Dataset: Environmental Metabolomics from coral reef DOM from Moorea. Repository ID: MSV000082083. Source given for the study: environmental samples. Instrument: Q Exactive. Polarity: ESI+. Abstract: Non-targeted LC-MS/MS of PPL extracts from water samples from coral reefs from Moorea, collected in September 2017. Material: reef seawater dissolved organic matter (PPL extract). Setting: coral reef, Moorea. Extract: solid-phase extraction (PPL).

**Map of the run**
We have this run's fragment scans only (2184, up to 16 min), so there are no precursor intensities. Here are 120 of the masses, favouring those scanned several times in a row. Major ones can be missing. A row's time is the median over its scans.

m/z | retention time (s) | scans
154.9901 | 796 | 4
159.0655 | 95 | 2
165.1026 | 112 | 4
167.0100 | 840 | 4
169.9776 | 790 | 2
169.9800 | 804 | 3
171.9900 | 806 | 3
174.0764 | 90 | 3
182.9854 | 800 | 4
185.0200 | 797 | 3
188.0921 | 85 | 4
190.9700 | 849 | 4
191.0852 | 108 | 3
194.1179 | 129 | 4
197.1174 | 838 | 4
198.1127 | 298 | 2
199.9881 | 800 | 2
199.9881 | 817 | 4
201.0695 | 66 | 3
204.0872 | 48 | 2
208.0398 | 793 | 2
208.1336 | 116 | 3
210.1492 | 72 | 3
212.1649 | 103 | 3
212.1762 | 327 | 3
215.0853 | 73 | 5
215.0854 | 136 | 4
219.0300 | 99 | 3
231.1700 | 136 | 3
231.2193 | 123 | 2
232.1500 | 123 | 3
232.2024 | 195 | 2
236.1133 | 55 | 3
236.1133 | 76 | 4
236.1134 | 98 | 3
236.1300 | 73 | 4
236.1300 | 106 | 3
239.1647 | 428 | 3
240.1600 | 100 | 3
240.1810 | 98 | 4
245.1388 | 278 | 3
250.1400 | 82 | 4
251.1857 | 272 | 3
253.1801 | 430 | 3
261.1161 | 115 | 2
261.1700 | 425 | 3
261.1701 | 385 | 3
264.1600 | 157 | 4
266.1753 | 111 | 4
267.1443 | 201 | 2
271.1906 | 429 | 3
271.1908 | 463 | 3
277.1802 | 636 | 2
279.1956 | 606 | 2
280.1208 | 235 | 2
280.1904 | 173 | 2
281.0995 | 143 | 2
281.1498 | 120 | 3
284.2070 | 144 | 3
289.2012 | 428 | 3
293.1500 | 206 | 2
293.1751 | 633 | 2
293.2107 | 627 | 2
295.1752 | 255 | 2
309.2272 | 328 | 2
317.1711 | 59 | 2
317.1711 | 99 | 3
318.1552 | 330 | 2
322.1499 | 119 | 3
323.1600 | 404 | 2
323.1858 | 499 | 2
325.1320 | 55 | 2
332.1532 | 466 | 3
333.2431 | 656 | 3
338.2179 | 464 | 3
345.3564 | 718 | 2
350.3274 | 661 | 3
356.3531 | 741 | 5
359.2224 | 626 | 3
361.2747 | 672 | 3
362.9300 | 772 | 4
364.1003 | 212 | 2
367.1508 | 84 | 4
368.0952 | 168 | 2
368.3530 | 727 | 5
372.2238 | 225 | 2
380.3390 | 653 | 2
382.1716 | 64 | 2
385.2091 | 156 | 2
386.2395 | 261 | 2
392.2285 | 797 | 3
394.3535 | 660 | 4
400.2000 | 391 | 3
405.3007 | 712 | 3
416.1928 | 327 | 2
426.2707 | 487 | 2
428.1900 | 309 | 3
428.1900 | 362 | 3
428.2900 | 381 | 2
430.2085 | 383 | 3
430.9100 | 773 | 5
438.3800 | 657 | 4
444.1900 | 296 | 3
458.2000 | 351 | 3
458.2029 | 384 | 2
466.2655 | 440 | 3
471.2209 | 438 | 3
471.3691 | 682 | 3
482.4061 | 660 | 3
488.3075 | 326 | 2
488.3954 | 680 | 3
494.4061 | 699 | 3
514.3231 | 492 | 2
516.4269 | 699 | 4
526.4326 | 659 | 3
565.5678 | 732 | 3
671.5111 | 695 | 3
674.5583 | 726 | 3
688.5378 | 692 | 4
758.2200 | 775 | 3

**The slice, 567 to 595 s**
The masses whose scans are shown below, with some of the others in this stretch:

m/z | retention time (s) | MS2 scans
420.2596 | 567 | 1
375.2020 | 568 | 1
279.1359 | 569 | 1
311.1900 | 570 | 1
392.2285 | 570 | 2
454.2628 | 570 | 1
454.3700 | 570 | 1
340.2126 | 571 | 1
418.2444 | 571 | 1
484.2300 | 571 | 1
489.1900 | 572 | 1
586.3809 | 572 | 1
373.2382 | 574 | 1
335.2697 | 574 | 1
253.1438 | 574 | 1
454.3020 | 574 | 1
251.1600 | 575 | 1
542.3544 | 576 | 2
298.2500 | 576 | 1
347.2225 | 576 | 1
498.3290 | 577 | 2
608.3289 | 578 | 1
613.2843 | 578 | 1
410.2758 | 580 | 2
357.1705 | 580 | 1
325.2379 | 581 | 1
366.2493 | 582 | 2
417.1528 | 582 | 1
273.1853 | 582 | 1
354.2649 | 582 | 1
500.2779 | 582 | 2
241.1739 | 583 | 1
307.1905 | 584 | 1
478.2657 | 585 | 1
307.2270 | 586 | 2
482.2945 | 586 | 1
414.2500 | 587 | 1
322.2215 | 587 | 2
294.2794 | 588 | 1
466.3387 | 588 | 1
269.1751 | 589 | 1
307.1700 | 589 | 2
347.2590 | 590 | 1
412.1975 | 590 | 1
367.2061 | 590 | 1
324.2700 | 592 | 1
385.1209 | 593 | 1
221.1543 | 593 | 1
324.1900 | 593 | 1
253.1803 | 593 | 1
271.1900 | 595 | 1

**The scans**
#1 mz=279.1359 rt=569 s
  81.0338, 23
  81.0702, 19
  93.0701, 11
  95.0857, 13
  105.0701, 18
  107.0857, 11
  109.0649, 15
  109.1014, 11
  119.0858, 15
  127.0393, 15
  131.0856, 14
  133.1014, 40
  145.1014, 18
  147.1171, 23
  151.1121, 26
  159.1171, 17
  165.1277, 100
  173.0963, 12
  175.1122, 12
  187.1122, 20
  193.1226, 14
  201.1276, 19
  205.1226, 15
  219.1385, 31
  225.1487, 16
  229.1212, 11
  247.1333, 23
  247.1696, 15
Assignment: Tentative composition C17H20NaO2+. Another ion of the same compound would help confirm this. Confidence 0.73.
Peaks:
81.0338 = C5H5O+
81.0702 = C6H9+
93.0701 = C7H9+
95.0857 = C7H11+
105.0701 = C8H9+
107.0857 = C8H11+
109.0649 = C7H9O+
109.1014 = C8H13+
119.0858 = C9H11+
131.0856 = C10H11+
133.1014 = C10H13+
145.1014 = C11H13+
147.1171 = C11H15+
151.1121 = C10H15O+
159.1171 = C12H15+
165.1277 = C11H17O+
173.0963 = C12H13O+
175.1122 = C12H15O+
187.1122 = C13H15O+ (C4H5NaO lost)
193.1226 = C12H17O2+ (C5H3Na lost)
201.1276 = C14H17O+ (C3H3NaO lost)
205.1226 = C13H17O2+ (C4H3Na lost)
219.1385 = C14H19O2+ (C3HNa lost)
229.1212 = C13H18NaO2+ (C4H2 lost)

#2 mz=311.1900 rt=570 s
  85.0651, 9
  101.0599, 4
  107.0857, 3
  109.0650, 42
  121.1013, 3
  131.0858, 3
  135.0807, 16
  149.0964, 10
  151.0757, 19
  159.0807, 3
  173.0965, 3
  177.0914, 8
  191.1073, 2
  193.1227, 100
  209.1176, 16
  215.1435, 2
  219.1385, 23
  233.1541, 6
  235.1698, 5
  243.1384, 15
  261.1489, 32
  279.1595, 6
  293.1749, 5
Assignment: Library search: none. Formula: undetermined. By mass alone: 149.0964 C10H13O+, 135.0807 C9H11O+, 109.0650 C7H9O+, 85.0651 C5H9O+.

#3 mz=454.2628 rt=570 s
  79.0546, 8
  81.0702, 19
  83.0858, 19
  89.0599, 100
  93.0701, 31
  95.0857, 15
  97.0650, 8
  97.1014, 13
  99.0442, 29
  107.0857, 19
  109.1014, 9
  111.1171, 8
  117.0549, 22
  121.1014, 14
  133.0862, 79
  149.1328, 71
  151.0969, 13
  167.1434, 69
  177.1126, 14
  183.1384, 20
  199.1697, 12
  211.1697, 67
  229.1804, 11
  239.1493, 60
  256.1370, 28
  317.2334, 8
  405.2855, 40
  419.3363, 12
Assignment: Tentative composition C24H40NO5S+. Confidence 0.52.
Peaks:
79.0546 = C6H7+
81.0702 = C6H9+
83.0858 = C6H11+
93.0701 = C7H9+
95.0857 = C7H11+
97.0650 = C6H9O+
97.1014 = C7H13+
99.0442 = C5H7O2+
107.0857 = C8H11+
109.1014 = C8H13+
111.1171 = C8H15+
117.0549 = C5H9O3+
121.1014 = C9H13+
149.1328 = C11H17+
151.0969 = C6H15O4+
167.1434 = C11H19O+
183.1384 = C11H19O2+
199.1697 = C12H23O2+
211.1697 = C13H23O2+
229.1804 = C13H25O3+
256.1370 = C13H22NO2S+
317.2334 = C17H33O5+

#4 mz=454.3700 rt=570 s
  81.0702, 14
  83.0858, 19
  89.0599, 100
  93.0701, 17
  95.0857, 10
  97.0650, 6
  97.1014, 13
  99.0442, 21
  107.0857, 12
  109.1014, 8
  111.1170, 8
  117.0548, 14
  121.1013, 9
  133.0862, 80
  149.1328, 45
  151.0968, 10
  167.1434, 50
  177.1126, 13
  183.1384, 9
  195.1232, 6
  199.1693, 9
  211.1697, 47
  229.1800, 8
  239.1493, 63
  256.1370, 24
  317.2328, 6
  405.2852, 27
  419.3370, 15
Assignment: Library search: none. Formula: undetermined. By mass alone: 167.1434 C11H19O+, 151.0968 C6H15O4+, 149.1328 C11H17+, 133.0862 C6H13O3+, 121.1013 C9H13+, 117.0548 C5H9O3+, 111.1170 C8H15+, 109.1014 C8H13+, 107.0857 C8H11+, 99.0442 C5H7O2+, 97.1014 C7H13+, 97.0650 C6H9O+, 95.0857 C7H11+, 93.0701 C7H9+, 89.0599 C4H9O2+, 83.0858 C6H11+, 81.0702 C6H9+. Commonly read as 133.0862 (polyethylene glycol unit), 89.0599 (polyethylene glycol unit), though other structures fit.

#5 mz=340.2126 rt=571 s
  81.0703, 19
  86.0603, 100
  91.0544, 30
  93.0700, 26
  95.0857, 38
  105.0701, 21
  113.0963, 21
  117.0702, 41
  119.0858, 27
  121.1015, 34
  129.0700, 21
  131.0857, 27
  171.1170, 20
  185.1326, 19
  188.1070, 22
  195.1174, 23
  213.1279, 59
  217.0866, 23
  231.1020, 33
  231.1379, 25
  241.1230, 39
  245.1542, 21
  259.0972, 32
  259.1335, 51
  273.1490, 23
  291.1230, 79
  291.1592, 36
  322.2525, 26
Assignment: Tentative composition C18H30NO5+. Confidence 0.81.
Peaks:
81.0703 = C6H9+
91.0544 = C7H7+
93.0700 = C7H9+
95.0857 = C7H11+
105.0701 = C8H9+
113.0963 = C7H13O+
117.0702 = C9H9+
119.0858 = C9H11+
121.1015 = C9H13+
129.0700 = C10H9+
131.0857 = C10H11+
171.1170 = C13H15+
185.1326 = C14H17+
195.1174 = C15H15+
213.1279 = C15H17O+
231.1379 = C15H19O2+
241.1230 = C16H17O2+
245.1542 = C16H21O2+
259.1335 = C16H19O3+
273.1490 = C17H21O3+
291.1592 = C17H23O4+

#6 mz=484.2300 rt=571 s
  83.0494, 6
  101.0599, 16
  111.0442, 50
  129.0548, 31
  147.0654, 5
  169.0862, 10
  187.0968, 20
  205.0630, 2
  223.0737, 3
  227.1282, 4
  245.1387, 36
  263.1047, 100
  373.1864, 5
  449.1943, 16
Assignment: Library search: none. Formula candidates: C22H34N3O9+ 0.32. Mass differences fit H2O + NH3 to 449.1943. By mass alone: 129.0548 C6H9O3+, 111.0442 C6H7O2+, 101.0599 C5H9O2+, 83.0494 C5H7O+.

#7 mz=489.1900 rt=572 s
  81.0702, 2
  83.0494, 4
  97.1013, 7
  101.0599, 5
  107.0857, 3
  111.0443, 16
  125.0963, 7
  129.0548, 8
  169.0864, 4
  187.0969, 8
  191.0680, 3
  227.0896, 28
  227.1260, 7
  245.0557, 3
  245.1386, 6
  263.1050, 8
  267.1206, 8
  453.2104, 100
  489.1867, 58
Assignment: C21H35ClNaO9+; most likely C21H35ClO9 as [M+Na]+. No structure assigned. Confidence 0.75.
Peaks:
97.1013 = C7H13+
101.0599 = C5H9O2+
111.0443 = C6H7O2+
125.0963 = C8H13O+
129.0548 = C6H9O3+
169.0864 = C9H13O3+
187.0969 = C9H15O4+
227.0896 = C9H16NaO5+
227.1260 = C10H20NaO4+
245.1386 = C12H21O5+
267.1206 = C12H20NaO5+
453.2104 = C21H34NaO9+ (HCl lost)
489.1867 = C21H35ClNaO9+ precursor

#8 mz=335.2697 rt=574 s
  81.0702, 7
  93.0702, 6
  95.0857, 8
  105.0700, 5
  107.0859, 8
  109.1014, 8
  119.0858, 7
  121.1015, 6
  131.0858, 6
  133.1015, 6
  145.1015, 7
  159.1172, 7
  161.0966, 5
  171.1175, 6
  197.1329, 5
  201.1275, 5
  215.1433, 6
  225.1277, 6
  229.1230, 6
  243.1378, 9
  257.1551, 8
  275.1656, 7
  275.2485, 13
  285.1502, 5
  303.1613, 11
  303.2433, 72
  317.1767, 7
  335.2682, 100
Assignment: Tentative composition C20H35N2O2+. Confidence 0.84.
Peaks:
81.0702 = C6H9+
93.0702 = C7H9+
95.0857 = C7H11+
105.0700 = C8H9+
107.0859 = C8H11+
109.1014 = C8H13+
119.0858 = C9H11+
121.1015 = C9H13+
131.0858 = C10H11+
133.1015 = C10H13+
145.1015 = C11H13+
159.1172 = C12H15+
161.0966 = C11H13O+
171.1175 = C13H15+
275.2485 = C18H31N2+ (C2H4O2 lost)
303.2433 = C19H31N2O+ (CH4O lost)
335.2682 = C20H35N2O2+ precursor

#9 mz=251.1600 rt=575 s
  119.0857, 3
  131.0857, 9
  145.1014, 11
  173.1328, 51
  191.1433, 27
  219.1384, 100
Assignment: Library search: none. Formula: undetermined.

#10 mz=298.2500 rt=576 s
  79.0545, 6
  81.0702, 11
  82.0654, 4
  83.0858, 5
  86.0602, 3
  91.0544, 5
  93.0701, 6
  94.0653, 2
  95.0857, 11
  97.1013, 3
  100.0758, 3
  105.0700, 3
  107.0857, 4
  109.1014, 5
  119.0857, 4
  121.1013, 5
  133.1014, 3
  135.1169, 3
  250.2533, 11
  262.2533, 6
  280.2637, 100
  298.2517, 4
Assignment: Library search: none. Formula: undetermined. By mass alone: 109.1014 C8H13+, 95.0857 C7H11+, 93.0701 C7H9+, 83.0858 C6H11+, 81.0702 C6H9+, 79.0545 C6H7+.

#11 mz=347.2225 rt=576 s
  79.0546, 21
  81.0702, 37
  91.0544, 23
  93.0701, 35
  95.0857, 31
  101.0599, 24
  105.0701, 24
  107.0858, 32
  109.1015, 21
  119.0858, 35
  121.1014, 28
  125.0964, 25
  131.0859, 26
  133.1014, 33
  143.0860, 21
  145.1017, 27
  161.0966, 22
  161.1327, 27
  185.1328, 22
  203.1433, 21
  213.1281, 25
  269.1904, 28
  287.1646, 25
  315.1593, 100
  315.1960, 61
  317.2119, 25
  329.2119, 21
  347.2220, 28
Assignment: C21H31O4+; most likely C21H30O4 as [M+H]+. No structure assigned. Confidence 0.71.
Peaks:
79.0546 = C6H7+
81.0702 = C6H9+
91.0544 = C7H7+
93.0701 = C7H9+
95.0857 = C7H11+
101.0599 = C5H9O2+
105.0701 = C8H9+
107.0858 = C8H11+
109.1015 = C8H13+
119.0858 = C9H11+
121.1014 = C9H13+
125.0964 = C8H13O+
131.0859 = C10H11+
133.1014 = C10H13+
143.0860 = C11H11+
145.1017 = C11H13+
161.0966 = C11H13O+
161.1327 = C12H17+
185.1328 = C14H17+
203.1433 = C14H19O+
213.1281 = C15H17O+
269.1904 = C19H25O+ (C2H6O3 lost)
287.1646 = C18H23O3+ (C3H8O lost)
315.1960 = C20H27O3+ (CH4O lost)
317.2119 = C20H29O3+ (CH2O lost)
329.2119 = C21H29O3+ (H2O lost)
347.2220 = C21H31O4+ precursor

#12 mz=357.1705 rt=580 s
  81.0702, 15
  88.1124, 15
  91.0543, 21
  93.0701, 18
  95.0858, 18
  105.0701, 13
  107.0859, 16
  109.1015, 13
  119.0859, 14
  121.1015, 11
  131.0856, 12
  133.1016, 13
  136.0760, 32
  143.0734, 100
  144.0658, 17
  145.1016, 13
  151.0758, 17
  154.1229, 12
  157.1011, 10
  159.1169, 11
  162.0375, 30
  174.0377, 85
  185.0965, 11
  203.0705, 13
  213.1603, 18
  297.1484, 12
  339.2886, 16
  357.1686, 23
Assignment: The ion is C21H25O5+. This scan alone may not settle the call. Much of the strong signal is not assigned to this ion.

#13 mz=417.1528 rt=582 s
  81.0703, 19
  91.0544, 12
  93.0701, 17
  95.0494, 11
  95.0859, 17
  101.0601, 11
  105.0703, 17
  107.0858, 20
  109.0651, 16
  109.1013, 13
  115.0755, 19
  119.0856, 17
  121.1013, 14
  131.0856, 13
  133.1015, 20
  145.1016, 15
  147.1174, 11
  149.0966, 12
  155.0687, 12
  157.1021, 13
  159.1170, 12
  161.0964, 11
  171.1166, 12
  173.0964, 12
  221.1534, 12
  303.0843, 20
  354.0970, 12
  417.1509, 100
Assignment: Tentative composition C20H26NaO8+. Confidence 0.81.
Peaks:
81.0703 = C6H9+
91.0544 = C7H7+
93.0701 = C7H9+
95.0494 = C6H7O+
95.0859 = C7H11+
101.0601 = C5H9O2+
105.0703 = C8H9+
107.0858 = C8H11+
109.0651 = C7H9O+
109.1013 = C8H13+
115.0755 = C6H11O2+
119.0856 = C9H11+
121.1013 = C9H13+
131.0856 = C10H11+
133.1015 = C10H13+
145.1016 = C11H13+
147.1174 = C11H15+
149.0966 = C10H13O+
155.0687 = C6H12NaO3+
157.1021 = C12H13+
159.1170 = C12H15+
161.0964 = C11H13O+
171.1166 = C13H15+
173.0964 = C12H13O+
221.1534 = C14H21O2+
303.0843 = C14H16NaO6+
417.1509 = C20H26NaO8+ precursor

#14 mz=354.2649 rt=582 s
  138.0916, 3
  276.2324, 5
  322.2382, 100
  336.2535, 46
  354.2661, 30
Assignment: The ion is C20H36NO4+. Confidence 0.90. Likely class: Prenol lipids. This scan alone may not settle the call.
Peaks:
276.2324 = C18H30NO+ (C2H6O3 lost)
322.2382 = C19H32NO3+ (CH4O lost)
336.2535 = C20H34NO3+ (H2O lost)
354.2661 = C20H36NO4+ precursor

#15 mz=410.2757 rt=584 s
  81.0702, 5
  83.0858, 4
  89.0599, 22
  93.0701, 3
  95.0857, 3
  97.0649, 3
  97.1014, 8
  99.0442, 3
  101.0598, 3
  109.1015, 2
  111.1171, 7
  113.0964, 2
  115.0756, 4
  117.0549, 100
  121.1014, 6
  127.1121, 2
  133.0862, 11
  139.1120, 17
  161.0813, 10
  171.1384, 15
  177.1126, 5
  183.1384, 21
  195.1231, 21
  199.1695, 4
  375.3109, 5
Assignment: C19H40NO8+; most likely C19H36O8 as [M+NH4]+. No structure assigned. Confidence 0.85.
Peaks:
81.0702 = C6H9+
83.0858 = C6H11+
89.0599 = C4H9O2+
97.1014 = C7H13+
111.1171 = C8H15+
117.0549 = C5H9O3+
121.1014 = C9H13+
133.0862 = C6H13O3+
139.1120 = C9H15O+
161.0813 = C7H13O4+
171.1384 = C10H19O2+
177.1126 = C8H17O4+
183.1384 = C11H19O2+
195.1231 = C8H19O5+
199.1695 = C12H23O2+

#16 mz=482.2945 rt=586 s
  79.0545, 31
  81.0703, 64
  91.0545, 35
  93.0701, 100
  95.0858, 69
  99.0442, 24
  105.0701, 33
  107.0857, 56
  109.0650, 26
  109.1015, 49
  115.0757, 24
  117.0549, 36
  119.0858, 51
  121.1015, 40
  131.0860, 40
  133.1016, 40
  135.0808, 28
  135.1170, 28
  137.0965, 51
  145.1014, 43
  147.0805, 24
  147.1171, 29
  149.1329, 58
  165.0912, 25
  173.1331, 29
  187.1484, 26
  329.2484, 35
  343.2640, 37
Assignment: Tentative composition C22H44NO10+. Another ion of the same compound would help confirm this. Confidence 0.65.
Peaks:
79.0545 = C6H7+
81.0703 = C6H9+
91.0545 = C7H7+
93.0701 = C7H9+
95.0858 = C7H11+
99.0442 = C5H7O2+
105.0701 = C8H9+
107.0857 = C8H11+
109.0650 = C7H9O+
109.1015 = C8H13+
115.0757 = C6H11O2+
117.0549 = C5H9O3+
119.0858 = C9H11+
121.1015 = C9H13+
131.0860 = C10H11+
133.1016 = C10H13+
135.0808 = C9H11O+
135.1170 = C10H15+
137.0965 = C9H13O+
145.1014 = C11H13+
147.0805 = C10H11O+
147.1171 = C11H15+
149.1329 = C11H17+
165.0912 = C10H13O2+
173.1331 = C13H17+
187.1484 = C14H19+

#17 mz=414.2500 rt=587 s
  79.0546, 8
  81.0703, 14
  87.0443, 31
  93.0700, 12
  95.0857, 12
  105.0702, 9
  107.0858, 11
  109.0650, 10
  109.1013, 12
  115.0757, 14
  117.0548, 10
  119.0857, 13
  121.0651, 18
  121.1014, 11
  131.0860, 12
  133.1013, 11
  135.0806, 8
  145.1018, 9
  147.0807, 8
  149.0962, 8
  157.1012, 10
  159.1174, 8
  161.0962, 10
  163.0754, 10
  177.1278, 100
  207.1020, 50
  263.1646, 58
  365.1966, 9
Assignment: C21H36NO7+; most likely C21H32O7 as [M+NH4]+. No structure assigned. Confidence 0.82. Likely class: Benzene and substituted derivatives.
Peaks:
79.0546 = C6H7+
81.0703 = C6H9+
87.0443 = C4H7O2+
93.0700 = C7H9+
95.0857 = C7H11+
105.0702 = C8H9+
107.0858 = C8H11+
109.0650 = C7H9O+
109.1013 = C8H13+
115.0757 = C6H11O2+
117.0548 = C5H9O3+
119.0857 = C9H11+
121.0651 = C8H9O+
121.1014 = C9H13+
131.0860 = C10H11+
133.1013 = C10H13+
135.0806 = C9H11O+
145.1018 = C11H13+
147.0807 = C10H11O+
149.0962 = C10H13O+
157.1012 = C12H13+
159.1174 = C12H15+
161.0962 = C11H13O+
163.0754 = C10H11O2+
177.1278 = C12H17O+
207.1020 = C12H15O3+
263.1646 = C16H23O3+
365.1966 = C20H29O6+

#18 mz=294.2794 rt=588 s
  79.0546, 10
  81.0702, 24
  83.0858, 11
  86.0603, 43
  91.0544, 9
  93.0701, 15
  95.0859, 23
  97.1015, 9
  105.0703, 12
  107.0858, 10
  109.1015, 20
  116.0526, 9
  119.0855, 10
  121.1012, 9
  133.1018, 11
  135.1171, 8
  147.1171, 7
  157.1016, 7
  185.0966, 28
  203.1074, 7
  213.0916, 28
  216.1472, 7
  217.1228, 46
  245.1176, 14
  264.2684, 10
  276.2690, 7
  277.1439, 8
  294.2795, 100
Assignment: Tentative composition C19H36NO+. Confidence 0.88.
Peaks:
79.0546 = C6H7+
81.0702 = C6H9+
83.0858 = C6H11+
86.0603 = C4H8NO+
91.0544 = C7H7+
93.0701 = C7H9+
95.0859 = C7H11+
97.1015 = C7H13+
105.0703 = C8H9+
107.0858 = C8H11+
109.1015 = C8H13+
119.0855 = C9H11+
121.1012 = C9H13+
133.1018 = C10H13+
135.1171 = C10H15+
147.1171 = C11H15+
264.2684 = C18H34N+ (CH2O lost)
276.2690 = C19H34N+ (H2O lost)
294.2795 = C19H36NO+ precursor

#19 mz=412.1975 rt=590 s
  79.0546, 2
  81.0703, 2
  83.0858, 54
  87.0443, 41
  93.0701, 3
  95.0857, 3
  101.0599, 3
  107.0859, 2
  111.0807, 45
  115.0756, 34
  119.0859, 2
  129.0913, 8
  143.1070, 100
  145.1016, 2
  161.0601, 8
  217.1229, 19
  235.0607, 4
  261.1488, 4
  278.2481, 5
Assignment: C20H30NO8+; most likely C20H26O8 as [M+NH4]+. No structure assigned. Confidence 0.84.
Peaks:
83.0858 = C6H11+
87.0443 = C4H7O2+
111.0807 = C7H11O+
115.0756 = C6H11O2+
129.0913 = C7H13O2+
143.1070 = C8H15O2+
161.0601 = C10H9O2+
217.1229 = C14H17O2+
261.1488 = C16H21O3+

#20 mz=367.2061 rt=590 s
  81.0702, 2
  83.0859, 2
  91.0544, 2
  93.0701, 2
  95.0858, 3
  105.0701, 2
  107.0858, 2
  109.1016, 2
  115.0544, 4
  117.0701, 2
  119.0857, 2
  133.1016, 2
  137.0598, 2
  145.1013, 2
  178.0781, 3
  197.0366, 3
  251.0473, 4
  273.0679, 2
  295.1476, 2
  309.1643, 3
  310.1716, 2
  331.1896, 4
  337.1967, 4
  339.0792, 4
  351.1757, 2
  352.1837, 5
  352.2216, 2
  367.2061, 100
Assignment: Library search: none. Formula: undetermined. Mass differences fit CH2O to 337.1967. By mass alone: 145.1013 C11H13+, 133.1016 C10H13+, 119.0857 C9H11+, 117.0701 C9H9+, 115.0544 C9H7+, 109.1016 C8H13+, 107.0858 C8H11+, 105.0701 C8H9+, 95.0858 C7H11+, 93.0701 C7H9+, 91.0544 C7H7+, 83.0859 C6H11+, 81.0702 C6H9+. Commonly read as 91.0544 (benzyl or tropylium), though other structures fit.

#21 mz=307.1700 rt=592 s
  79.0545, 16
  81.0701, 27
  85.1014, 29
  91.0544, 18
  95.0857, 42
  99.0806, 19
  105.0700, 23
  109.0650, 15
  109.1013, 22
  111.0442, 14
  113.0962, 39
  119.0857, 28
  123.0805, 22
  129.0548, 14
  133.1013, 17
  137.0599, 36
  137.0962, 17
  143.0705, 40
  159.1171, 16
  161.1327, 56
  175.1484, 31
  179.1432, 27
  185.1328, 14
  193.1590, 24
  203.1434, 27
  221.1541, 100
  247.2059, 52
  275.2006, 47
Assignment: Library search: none. Formula: undetermined. By mass alone: 161.1327 C12H17+, 159.1171 C12H15+, 143.0705 C7H11O3+, 137.0962 C9H13O+, 133.1013 C10H13+, 129.0548 C6H9O3+, 123.0805 C8H11O+, 119.0857 C9H11+, 113.0962 C7H13O+, 111.0442 C6H7O2+, 109.1013 C8H13+, 109.0650 C7H9O+, 105.0700 C8H9+, 99.0806 C6H11O+, 95.0857 C7H11+, 91.0544 C7H7+, 85.1014 C6H13+, 81.0701 C6H9+, 79.0545 C6H7+. Commonly read as 91.0544 (benzyl or tropylium), though other structures fit.

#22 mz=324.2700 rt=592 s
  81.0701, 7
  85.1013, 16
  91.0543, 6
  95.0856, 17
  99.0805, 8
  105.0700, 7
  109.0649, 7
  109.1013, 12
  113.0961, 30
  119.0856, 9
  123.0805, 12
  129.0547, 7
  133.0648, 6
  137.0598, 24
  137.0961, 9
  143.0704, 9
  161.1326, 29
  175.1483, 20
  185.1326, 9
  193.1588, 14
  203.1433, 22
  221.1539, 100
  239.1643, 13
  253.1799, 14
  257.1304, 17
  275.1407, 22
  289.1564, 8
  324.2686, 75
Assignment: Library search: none. Formula: undetermined. By mass alone: 161.1326 C12H17+, 123.0805 C8H11O+, 119.0856 C9H11+, 113.0961 C7H13O+, 109.1013 C8H13+, 109.0649 C7H9O+, 105.0700 C8H9+, 99.0805 C6H11O+, 95.0856 C7H11+, 91.0543 C7H7+, 85.1013 C6H13+, 81.0701 C6H9+.

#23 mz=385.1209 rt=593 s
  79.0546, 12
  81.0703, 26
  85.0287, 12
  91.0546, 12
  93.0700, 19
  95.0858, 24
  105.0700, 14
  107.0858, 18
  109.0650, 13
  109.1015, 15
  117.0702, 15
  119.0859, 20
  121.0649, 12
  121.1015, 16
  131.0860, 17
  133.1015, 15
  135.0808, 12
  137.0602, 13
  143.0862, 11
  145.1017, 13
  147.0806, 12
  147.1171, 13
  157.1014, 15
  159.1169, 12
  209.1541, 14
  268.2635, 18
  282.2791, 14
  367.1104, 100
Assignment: C21H22O5P+; most likely C21H21O5P as [M+H]+. No structure assigned. Confidence 0.88. Likely class: Organic phosphoric acids and derivatives. This scan alone may not settle the call.
Peaks:
79.0546 = C6H7+
81.0703 = C6H9+
85.0287 = C4H5O2+
91.0546 = C7H7+
93.0700 = C7H9+
95.0858 = C7H11+
105.0700 = C8H9+
107.0858 = C8H11+
109.0650 = C7H9O+
109.1015 = C8H13+
117.0702 = C9H9+
119.0859 = C9H11+
121.0649 = C8H9O+
121.1015 = C9H13+
131.0860 = C10H11+
133.1015 = C10H13+
135.0808 = C9H11O+
137.0602 = C8H9O2+
143.0862 = C11H11+
145.1017 = C11H13+
147.0806 = C10H11O+
147.1171 = C11H15+
157.1014 = C12H13+
159.1169 = C12H15+
367.1104 = C21H20O4P+ (H2O lost)

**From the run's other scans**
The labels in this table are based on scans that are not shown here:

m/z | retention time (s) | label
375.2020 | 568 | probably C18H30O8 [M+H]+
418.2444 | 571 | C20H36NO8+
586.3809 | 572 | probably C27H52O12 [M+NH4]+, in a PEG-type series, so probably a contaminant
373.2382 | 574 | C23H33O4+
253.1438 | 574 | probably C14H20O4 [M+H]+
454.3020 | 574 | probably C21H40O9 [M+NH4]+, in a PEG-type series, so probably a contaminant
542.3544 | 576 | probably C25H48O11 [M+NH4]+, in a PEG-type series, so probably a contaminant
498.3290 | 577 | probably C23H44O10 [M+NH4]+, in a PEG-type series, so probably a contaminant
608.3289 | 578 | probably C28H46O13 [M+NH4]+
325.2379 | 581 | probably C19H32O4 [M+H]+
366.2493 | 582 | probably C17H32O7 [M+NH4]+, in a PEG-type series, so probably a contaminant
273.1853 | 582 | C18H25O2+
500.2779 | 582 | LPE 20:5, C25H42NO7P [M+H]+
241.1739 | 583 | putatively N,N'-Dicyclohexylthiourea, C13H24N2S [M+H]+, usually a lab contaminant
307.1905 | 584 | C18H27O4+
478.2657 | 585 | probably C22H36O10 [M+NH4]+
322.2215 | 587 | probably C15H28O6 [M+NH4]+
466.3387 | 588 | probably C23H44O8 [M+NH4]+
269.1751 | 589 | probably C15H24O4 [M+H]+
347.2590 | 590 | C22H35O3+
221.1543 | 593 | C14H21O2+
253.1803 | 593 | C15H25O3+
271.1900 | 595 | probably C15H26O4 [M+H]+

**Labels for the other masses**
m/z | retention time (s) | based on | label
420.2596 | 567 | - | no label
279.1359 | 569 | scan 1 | tentatively C17H20NaO2+
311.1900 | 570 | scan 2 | no label
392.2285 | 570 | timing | probably [M+NH4]+ of the molecule that gives 375.2020 (C18H30O8)
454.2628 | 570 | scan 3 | tentatively C24H40NO5S+
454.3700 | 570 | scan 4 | no label
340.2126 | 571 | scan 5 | tentatively C18H30NO5+
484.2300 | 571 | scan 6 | no label
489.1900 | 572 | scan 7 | probably C21H35ClO9 [M+Na]+
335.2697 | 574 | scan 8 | tentatively C20H35N2O2+
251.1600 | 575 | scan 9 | no label
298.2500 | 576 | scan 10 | no label
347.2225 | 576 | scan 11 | probably C21H30O4 [M+H]+
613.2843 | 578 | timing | probably [M+Na]+ of the molecule that gives 608.3289 (C28H46O13)
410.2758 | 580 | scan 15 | probably C19H36O8 [M+NH4]+, in a PEG-type series, so probably a contaminant
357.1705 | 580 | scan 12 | probably C21H25O5+ (the spectrum may be mixed)
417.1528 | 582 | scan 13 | tentatively C20H26NaO8+
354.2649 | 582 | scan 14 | probably C20H36NO4+
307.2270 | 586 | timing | probably [M+H-H2O]+ of the molecule that gives 325.2379 (C19H32O4)
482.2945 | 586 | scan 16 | tentatively C22H44NO10+
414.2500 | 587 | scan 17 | probably C21H32O7 [M+NH4]+
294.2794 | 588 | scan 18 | tentatively C19H36NO+
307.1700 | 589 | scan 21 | no label
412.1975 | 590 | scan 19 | probably C20H26O8 [M+NH4]+
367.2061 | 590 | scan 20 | no label
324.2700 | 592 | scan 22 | no label
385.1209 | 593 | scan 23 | probably C21H21O5P [M+H]+
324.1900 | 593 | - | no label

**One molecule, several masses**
- At 568 s, 2 masses probably come from one molecule, C18H30O8: 375.2020 [M+H]+ and 392.2285 [M+NH4]+.
- At 578 s, 2 masses probably come from one molecule, C28H46O13: 608.3289 [M+NH4]+ and 613.2843 [M+Na]+.
- At 581 s, 2 masses probably come from one molecule, C19H32O4: 325.2379 [M+H]+ and 307.2270 [M+H-H2O]+.